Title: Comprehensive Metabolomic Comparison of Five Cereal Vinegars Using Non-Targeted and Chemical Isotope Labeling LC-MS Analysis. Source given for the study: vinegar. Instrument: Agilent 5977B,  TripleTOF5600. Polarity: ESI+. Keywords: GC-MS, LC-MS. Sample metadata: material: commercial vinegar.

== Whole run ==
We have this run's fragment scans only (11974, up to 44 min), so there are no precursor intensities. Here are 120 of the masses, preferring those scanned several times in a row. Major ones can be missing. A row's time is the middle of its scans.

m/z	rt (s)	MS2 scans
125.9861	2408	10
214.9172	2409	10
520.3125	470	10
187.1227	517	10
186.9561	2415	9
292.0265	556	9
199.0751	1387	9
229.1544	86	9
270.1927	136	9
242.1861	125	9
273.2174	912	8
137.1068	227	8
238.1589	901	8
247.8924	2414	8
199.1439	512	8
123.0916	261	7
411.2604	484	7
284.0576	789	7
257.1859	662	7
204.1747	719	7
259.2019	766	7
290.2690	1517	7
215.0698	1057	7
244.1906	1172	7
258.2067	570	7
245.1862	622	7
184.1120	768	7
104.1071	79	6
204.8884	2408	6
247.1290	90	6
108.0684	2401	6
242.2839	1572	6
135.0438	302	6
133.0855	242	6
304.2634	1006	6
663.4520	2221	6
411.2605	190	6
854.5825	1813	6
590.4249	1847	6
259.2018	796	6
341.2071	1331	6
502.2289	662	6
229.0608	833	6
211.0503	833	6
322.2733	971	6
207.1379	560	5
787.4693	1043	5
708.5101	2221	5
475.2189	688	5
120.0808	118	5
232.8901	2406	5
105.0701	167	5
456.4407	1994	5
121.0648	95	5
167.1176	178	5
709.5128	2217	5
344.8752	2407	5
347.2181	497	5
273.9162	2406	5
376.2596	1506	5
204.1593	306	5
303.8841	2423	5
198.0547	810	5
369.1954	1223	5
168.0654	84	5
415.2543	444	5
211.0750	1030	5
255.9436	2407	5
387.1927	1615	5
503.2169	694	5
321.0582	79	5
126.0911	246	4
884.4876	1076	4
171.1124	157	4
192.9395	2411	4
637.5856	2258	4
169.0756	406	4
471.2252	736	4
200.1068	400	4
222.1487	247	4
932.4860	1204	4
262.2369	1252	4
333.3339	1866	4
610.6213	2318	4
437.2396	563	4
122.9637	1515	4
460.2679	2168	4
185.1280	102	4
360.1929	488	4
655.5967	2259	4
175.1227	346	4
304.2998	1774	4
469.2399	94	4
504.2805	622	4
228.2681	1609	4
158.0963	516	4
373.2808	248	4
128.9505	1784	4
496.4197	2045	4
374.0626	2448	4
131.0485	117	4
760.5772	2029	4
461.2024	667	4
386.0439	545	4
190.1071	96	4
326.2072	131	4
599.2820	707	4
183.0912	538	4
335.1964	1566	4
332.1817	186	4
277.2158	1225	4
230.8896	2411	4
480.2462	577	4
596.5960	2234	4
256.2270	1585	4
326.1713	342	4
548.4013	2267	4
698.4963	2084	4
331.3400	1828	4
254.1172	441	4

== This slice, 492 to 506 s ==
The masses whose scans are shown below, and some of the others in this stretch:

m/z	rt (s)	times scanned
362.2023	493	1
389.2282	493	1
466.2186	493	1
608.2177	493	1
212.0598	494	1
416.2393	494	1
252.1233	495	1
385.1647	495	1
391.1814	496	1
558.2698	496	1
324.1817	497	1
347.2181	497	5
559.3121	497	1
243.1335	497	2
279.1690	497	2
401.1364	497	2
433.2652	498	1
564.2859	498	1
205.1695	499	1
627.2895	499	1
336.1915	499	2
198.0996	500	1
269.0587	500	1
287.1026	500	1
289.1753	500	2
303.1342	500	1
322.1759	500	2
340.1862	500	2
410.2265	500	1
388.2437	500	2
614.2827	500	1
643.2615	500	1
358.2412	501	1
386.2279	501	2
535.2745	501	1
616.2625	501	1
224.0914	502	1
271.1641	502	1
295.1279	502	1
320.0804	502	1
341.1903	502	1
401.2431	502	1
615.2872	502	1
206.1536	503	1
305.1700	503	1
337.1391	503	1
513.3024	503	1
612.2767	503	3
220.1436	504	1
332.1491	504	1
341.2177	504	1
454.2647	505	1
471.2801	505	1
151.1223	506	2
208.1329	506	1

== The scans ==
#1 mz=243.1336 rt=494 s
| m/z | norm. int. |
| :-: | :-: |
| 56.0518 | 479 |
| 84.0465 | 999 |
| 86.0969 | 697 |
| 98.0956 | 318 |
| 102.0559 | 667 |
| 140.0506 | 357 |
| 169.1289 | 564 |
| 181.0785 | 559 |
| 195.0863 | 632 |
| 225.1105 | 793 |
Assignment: Tentative composition C11H19N2O4+. Some main peaks are unassigned, so the spectrum may be mixed.

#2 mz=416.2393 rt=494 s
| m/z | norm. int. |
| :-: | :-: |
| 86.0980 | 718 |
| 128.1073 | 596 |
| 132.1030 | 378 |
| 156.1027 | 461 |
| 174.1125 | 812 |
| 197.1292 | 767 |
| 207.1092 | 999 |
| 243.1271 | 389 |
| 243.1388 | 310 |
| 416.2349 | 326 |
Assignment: Fragments with one fitting formula: 156.1027 C8H14NO2+, 132.1030 C6H14NO2+.

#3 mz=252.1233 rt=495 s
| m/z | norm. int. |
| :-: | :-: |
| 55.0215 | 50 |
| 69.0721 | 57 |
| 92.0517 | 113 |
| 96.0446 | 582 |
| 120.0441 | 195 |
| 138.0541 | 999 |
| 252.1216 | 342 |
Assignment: Composition C13H18NO4+; not identified further. Estimated probability 0.99.
Annotated peaks: 252.1216 = precursor | 138.0541 = C7H8NO2+ | 120.0441 = C7H6NO+ | 96.0446 = C5H6NO+

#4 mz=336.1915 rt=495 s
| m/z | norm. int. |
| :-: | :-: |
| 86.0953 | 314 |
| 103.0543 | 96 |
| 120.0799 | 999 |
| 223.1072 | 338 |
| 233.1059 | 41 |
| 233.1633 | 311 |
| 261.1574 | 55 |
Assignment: Tentatively Leu-Phe-Gly, CC(C)CC(N)C(=O)NC(Cc1ccccc1)C(=O)NCC(=O)O or a related isomer (C17H25N3O4, [M+H]+). Estimated probability 0.52. Class: Polypeptides.
Structure candidates for C17H25N3O4 [M+H]+, most likely first: 38% Leu-Phe-Gly, CC(C)CC(N)C(=O)NC(Cc1ccccc1)C(=O)NCC(=O)O | 7% Ile-Phe-Gly, CCC(C)C(N)C(=O)NC(Cc1ccccc1)C(=O)NCC(=O)O | 55% other
Annotated peaks: 223.1072 = C11H15N2O3+ | 120.0799 = C8H10N+ | 103.0543 = C8H7+

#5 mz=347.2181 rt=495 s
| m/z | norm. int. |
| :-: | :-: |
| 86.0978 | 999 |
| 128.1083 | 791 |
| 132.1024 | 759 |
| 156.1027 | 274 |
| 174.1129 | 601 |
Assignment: Composition C16H31N2O6+; not identified further. Estimated probability 1.00. Class: Carboxylic acids and derivatives.
Annotated peaks: 174.1129 = C8H16NO3+ | 156.1027 = C8H14NO2+ | 132.1024 = C6H14NO2+ | 128.1083 = C7H14NO+

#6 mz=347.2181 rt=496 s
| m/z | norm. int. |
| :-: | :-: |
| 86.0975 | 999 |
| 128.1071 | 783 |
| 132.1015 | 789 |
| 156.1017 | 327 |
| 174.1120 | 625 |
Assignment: Composition C16H31N2O6+; not identified further. Estimated probability 1.00. Class: Carboxylic acids and derivatives.
Annotated peaks: 174.1120 = C8H16NO3+ | 156.1017 = C8H14NO2+ | 132.1015 = C6H14NO2+ | 128.1071 = C7H14NO+ | 86.0975 = C5H12N+

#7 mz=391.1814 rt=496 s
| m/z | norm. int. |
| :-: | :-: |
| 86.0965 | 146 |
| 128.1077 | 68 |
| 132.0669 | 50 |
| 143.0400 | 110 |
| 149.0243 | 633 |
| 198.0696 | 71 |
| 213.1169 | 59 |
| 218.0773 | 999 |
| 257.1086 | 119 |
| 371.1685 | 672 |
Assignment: Tentative composition C18H28N2NaO6+. This ion alone may not settle the call. Estimated probability 0.53.
Annotated peaks: 149.0243 = C8H5O3+ | 128.1077 = C7H14NO+ | 86.0965 = C5H12N+

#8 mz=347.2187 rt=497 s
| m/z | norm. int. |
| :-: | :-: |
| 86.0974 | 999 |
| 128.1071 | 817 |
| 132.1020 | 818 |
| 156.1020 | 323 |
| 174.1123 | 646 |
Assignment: Composition C16H31N2O6+; not identified further. Estimated probability 1.00.
Annotated peaks: 174.1123 = C8H16NO3+ | 156.1020 = C8H14NO2+ | 132.1020 = C6H14NO2+ | 128.1071 = C7H14NO+ | 86.0974 = C5H12N+

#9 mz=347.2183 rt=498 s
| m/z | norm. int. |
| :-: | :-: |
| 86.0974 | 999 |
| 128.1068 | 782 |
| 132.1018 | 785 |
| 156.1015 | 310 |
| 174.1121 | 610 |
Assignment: Composition C16H31N2O6+; not identified further. Estimated probability 1.00. Class: Carboxylic acids and derivatives.
Annotated peaks: 174.1121 = C8H16NO3+ | 156.1015 = C8H14NO2+ | 132.1018 = C6H14NO2+ | 128.1068 = C7H14NO+ | 86.0974 = C5H12N+

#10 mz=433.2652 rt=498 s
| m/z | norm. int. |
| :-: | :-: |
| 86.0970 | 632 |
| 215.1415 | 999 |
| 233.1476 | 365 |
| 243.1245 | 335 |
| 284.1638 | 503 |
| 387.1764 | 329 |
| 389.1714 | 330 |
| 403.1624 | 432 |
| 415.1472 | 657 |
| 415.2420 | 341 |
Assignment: Fragments with one fitting formula: 86.0970 C5H12N+. Possible markers: 86.0970 (leucine or isoleucine immonium).

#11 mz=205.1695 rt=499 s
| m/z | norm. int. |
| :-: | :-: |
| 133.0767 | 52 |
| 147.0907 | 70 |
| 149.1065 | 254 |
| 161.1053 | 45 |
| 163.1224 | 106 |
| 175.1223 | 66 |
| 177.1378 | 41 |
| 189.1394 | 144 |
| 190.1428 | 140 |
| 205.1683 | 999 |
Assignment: Neutral losses: C2H4 to 177.1378, C3H6 to 163.1224, C4H8 to 149.1065.

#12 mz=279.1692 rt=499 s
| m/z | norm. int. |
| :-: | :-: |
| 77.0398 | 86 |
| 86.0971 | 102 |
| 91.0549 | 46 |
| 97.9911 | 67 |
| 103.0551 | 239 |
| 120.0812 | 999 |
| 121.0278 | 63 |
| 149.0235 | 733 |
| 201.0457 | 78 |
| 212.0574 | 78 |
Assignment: C15H23N2O3+; most likely C15H22N2O3 as [M+H]+. No structure assigned. Estimated probability 0.98.
Structure candidates for C15H22N2O3 [M+H]+, most likely first: 5% H-Leu-Phe-OH, CC(C)CC(N)C(=O)NC(Cc1ccccc1)C(=O)O | 5% H-Phe-Leu-OH, CC(C)CC(NC(=O)C(N)Cc1ccccc1)C(=O)O | 90% other
Annotated peaks: 149.0235 = C8H5O3+ | 121.0278 = C7H5O2+ | 120.0812 = C8H10N+ | 103.0551 = C8H7+ | 91.0549 = C7H7+ | 86.0971 = C5H12N+ | 77.0398 = C6H5+

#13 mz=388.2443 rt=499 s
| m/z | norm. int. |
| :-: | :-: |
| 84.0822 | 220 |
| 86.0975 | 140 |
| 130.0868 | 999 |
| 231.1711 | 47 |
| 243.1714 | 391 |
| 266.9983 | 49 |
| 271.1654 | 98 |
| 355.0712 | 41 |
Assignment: C18H34N3O6+; most likely C18H33N3O6 as [M+H]+. No structure assigned. Estimated probability 0.92.
Annotated peaks: 271.1654 = C13H23N2O4+ | 243.1714 = C12H23N2O3+ | 231.1711 = C11H23N2O3+ | 130.0868 = C6H12NO2+ | 86.0975 = C5H12N+

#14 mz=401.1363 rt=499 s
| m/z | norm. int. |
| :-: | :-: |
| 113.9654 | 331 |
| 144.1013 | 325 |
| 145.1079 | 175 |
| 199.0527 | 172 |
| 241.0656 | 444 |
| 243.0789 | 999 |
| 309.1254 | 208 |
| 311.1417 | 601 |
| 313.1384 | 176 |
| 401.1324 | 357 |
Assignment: Fragments with one fitting formula: 145.1079 C5H13N4O+.

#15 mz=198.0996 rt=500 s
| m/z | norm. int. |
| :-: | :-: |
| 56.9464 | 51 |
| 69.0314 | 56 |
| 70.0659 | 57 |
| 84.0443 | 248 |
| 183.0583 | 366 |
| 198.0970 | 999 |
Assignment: Fragments with one fitting formula: 70.0659 C4H8N+. Possible markers: 70.0659 (proline immonium).

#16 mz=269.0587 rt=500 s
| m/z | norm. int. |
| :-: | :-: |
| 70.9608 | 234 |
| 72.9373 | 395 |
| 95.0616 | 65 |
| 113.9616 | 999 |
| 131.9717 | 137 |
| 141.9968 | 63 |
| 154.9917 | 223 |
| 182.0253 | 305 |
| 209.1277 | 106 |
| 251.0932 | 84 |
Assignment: Fragments with one fitting formula: 95.0616 C5H7N2+.

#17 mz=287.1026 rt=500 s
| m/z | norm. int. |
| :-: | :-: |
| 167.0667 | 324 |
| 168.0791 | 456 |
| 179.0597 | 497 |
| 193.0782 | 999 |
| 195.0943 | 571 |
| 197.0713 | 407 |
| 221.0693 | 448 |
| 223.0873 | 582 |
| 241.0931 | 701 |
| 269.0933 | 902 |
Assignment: Tentative composition C15H15N2O4+. Possibly formed in the source.

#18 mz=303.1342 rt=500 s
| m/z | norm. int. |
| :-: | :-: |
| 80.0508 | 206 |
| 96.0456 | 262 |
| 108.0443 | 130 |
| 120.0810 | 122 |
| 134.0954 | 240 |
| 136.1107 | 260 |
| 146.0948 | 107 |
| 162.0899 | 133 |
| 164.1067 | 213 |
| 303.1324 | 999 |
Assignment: Fragments with one fitting formula: 120.0810 C8H10N+, 96.0456 C5H6NO+. Possible markers: 120.0810 (phenylalanine immonium).

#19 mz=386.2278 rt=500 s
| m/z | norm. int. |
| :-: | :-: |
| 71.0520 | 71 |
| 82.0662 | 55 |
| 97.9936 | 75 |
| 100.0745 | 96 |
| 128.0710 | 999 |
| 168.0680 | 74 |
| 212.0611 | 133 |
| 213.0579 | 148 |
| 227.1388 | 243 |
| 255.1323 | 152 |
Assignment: C18H32N3O6+; most likely C18H31N3O6 as [M+H]+. No structure assigned. Estimated probability 0.83.
Annotated peaks: 227.1388 = C11H19N2O3+ | 128.0710 = C6H10NO2+ | 82.0662 = C5H8N+

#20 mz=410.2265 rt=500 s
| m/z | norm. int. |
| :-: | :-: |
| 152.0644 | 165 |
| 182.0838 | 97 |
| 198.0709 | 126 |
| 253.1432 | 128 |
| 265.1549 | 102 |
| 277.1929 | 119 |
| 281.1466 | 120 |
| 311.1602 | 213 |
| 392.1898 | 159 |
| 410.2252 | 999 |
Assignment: C18H33N3NaO6+; most likely C18H33N3O6 as [M+Na]+. No structure assigned. This ion alone may not settle the call. Estimated probability 0.86.
Annotated peaks: 410.2252 = precursor | 281.1466 = C12H22N2NaO4+ | 277.1929 = C16H25N2O2+ | 253.1432 = C14H21O4+ | 182.0838 = C12H10N2+•

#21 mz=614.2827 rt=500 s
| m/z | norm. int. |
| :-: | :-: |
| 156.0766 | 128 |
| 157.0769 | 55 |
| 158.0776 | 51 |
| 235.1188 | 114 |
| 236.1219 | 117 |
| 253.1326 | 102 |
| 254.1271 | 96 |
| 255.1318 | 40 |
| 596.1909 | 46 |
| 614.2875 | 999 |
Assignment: Tentative composition C29H38N7O8+. The selected precursor is its M+2 isotope peak. Estimated probability 0.72.

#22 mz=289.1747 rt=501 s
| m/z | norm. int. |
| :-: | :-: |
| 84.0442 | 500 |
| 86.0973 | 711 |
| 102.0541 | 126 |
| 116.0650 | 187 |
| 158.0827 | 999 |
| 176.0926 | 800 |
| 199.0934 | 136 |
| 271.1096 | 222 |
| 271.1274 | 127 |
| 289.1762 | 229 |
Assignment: Neutral losses: C8H13NO5 to 86.0973. Fragments with one fitting formula: 102.0541 C4H8NO2+, 86.0973 C5H12N+, 84.0442 C4H6NO+. Possible markers: 86.0973 (leucine or isoleucine immonium), 84.0442 (glutamate or glutamine fragment).

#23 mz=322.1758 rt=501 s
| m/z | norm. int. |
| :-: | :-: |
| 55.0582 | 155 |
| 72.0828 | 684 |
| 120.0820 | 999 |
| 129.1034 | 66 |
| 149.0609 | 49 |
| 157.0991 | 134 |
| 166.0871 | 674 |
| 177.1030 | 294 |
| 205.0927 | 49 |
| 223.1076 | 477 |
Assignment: [M+H]+ of C16H23N3O4; probably Val-Gly-Phe, CC(C)C(N)C(=O)NCC(=O)NC(Cc1ccccc1)C(=O)O or a near isomer. Estimated probability 0.71.
Annotated peaks: 223.1076 = C11H15N2O3+ loss of C5H9NO | 177.1030 = C10H13N2O+ | 166.0871 = C9H12NO2+ | 149.0609 = C9H9O2+ | 129.1034 = C6H13N2O+ | 120.0820 = C8H10N+

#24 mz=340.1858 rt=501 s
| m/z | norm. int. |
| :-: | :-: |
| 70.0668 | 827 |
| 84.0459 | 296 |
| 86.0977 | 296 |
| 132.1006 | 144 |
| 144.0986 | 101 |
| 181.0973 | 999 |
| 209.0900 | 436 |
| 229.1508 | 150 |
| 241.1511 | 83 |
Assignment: Tentative composition C16H26N3O5+. This ion alone may not settle the call.

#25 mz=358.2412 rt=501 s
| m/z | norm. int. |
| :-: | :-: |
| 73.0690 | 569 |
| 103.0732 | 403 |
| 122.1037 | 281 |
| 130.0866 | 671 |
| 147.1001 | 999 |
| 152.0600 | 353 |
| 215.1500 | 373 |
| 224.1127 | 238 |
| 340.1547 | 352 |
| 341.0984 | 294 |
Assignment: Unassigned.

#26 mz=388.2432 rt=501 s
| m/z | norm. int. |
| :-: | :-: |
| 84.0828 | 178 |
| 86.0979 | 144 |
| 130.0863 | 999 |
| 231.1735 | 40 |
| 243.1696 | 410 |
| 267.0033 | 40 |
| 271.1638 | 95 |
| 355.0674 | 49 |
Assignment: C18H34N3O6+; most likely C18H33N3O6 as [M+H]+. No structure assigned. Estimated probability 0.92.
Annotated peaks: 271.1638 = C13H23N2O4+ | 243.1696 = C12H23N2O3+ | 231.1735 = C16H23O+ | 130.0863 = C6H12NO2+

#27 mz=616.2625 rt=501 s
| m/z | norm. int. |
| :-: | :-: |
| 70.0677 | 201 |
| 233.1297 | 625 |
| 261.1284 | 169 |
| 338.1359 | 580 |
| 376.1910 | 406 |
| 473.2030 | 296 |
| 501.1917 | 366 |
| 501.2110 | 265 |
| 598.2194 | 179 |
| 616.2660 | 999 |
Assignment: Unknown.

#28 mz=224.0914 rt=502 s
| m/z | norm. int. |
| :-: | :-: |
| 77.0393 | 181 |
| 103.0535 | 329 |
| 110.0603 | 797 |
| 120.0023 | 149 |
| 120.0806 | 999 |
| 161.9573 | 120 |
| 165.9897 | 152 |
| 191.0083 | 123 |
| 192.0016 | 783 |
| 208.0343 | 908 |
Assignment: C11H14NO4+; most likely C11H13NO4 as [M+H]+. No structure assigned.

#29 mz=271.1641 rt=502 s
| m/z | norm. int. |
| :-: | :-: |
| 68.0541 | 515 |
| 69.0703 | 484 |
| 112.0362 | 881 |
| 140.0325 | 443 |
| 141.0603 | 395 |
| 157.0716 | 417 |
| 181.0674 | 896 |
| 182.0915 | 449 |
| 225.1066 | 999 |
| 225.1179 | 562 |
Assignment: Fragments with one fitting formula: 69.0703 C5H9+.

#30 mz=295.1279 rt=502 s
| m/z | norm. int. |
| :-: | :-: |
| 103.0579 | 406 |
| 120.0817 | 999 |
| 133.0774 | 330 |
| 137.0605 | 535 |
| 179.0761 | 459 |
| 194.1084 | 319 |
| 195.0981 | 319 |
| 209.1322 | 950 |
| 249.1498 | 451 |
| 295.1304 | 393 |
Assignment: Tentative composition C14H19N2O5+.

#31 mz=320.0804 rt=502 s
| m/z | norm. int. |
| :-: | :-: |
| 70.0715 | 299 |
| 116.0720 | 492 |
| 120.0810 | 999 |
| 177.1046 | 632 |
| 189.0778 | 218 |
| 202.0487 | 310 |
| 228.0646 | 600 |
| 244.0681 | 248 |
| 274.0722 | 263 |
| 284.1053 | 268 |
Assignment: Neutral losses: HCl to 284.1053. Fragments with one fitting formula: 120.0810 C8H10N+. Possible markers: 120.0810 (phenylalanine immonium).

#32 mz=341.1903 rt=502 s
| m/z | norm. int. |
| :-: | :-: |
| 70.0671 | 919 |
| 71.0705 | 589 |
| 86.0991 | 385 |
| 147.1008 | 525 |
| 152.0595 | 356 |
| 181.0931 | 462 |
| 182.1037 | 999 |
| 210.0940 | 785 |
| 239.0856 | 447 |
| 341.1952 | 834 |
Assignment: Tentative composition C16H26N3O5+. The selected precursor is its M+1 isotope peak.

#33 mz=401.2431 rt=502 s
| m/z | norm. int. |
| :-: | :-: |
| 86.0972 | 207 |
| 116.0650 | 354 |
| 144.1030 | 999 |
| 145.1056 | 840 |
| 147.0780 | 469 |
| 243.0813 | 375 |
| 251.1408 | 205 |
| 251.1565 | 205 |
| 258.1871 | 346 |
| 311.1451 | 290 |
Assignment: Fragments with one fitting formula: 144.1030 C7H14NO2+, 86.0972 C5H12N+. Possible markers: 86.0972 (leucine or isoleucine immonium).

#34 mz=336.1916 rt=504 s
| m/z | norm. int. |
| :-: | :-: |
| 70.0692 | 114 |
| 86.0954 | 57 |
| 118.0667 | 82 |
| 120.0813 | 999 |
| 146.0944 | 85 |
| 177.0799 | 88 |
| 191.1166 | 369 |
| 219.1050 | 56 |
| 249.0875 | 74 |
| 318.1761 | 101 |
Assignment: Tentative composition C17H26N3O4+. Estimated probability 0.53.
Structure candidates for C17H25N3O4 [M+H]+, most likely first: 35% Ala-Phe-Val, CC(N)C(=O)NC(Cc1ccccc1)C(=O)NC(C(=O)O)C(C)C | 65% other
Annotated peaks: 249.0875 = C12H13N2O4+ loss of C5H13N | 120.0813 = C8H10N+

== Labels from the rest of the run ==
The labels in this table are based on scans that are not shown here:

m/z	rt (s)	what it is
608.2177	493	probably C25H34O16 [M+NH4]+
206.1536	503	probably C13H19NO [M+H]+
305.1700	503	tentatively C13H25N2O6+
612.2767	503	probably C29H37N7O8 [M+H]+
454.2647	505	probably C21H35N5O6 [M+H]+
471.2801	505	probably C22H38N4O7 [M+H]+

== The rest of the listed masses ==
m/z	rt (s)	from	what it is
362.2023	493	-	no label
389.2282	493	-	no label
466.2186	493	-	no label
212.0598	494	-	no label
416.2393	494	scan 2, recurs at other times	no label (perhaps background, or a peak's tail)
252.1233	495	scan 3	C13H18NO4+
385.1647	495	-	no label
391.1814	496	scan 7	tentatively C18H28N2NaO6+
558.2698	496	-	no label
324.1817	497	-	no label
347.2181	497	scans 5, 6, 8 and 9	C16H31N2O6+
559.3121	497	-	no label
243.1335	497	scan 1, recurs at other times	tentatively C11H19N2O4+ (the spectrum may be mixed) (perhaps background, or a peak's tail)
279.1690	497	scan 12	probably C15H22N2O3 [M+H]+
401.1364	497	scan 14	no label
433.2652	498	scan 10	no label
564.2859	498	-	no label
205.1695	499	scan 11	no label
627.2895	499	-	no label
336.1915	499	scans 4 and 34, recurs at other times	tentatively Leu-Phe-Gly or an isomer, C17H25N3O4 [M+H]+ (perhaps background, or a peak's tail)
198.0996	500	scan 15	no label
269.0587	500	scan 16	no label
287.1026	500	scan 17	tentatively C15H15N2O4+
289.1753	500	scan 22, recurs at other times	no label (perhaps background, or a peak's tail)
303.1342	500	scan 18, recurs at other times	no label (perhaps background, or a peak's tail)
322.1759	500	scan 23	likely Val-Gly-Phe or an isomer, C16H23N3O4 [M+H]+
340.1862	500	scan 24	tentatively C16H26N3O5+
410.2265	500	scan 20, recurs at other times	probably C18H33N3O6 [M+Na]+ (perhaps background, or a peak's tail)
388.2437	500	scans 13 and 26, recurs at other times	probably C18H33N3O6 [M+H]+ (perhaps background, or a peak's tail)
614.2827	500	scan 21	perhaps an isotope peak of C29H38N7O8+
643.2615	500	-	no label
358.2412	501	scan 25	no label
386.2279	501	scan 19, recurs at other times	probably C18H31N3O6 [M+H]+ (perhaps background, or a peak's tail)
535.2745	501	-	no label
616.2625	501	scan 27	no label
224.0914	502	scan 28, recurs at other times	probably C11H13NO4 [M+H]+ (perhaps background, or a peak's tail)
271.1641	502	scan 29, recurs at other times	no label (perhaps background, or a peak's tail)
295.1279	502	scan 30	tentatively C14H19N2O5+
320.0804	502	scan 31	no label
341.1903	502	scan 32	perhaps an isotope peak of C16H26N3O5+
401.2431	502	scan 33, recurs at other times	no label (perhaps background, or a peak's tail)
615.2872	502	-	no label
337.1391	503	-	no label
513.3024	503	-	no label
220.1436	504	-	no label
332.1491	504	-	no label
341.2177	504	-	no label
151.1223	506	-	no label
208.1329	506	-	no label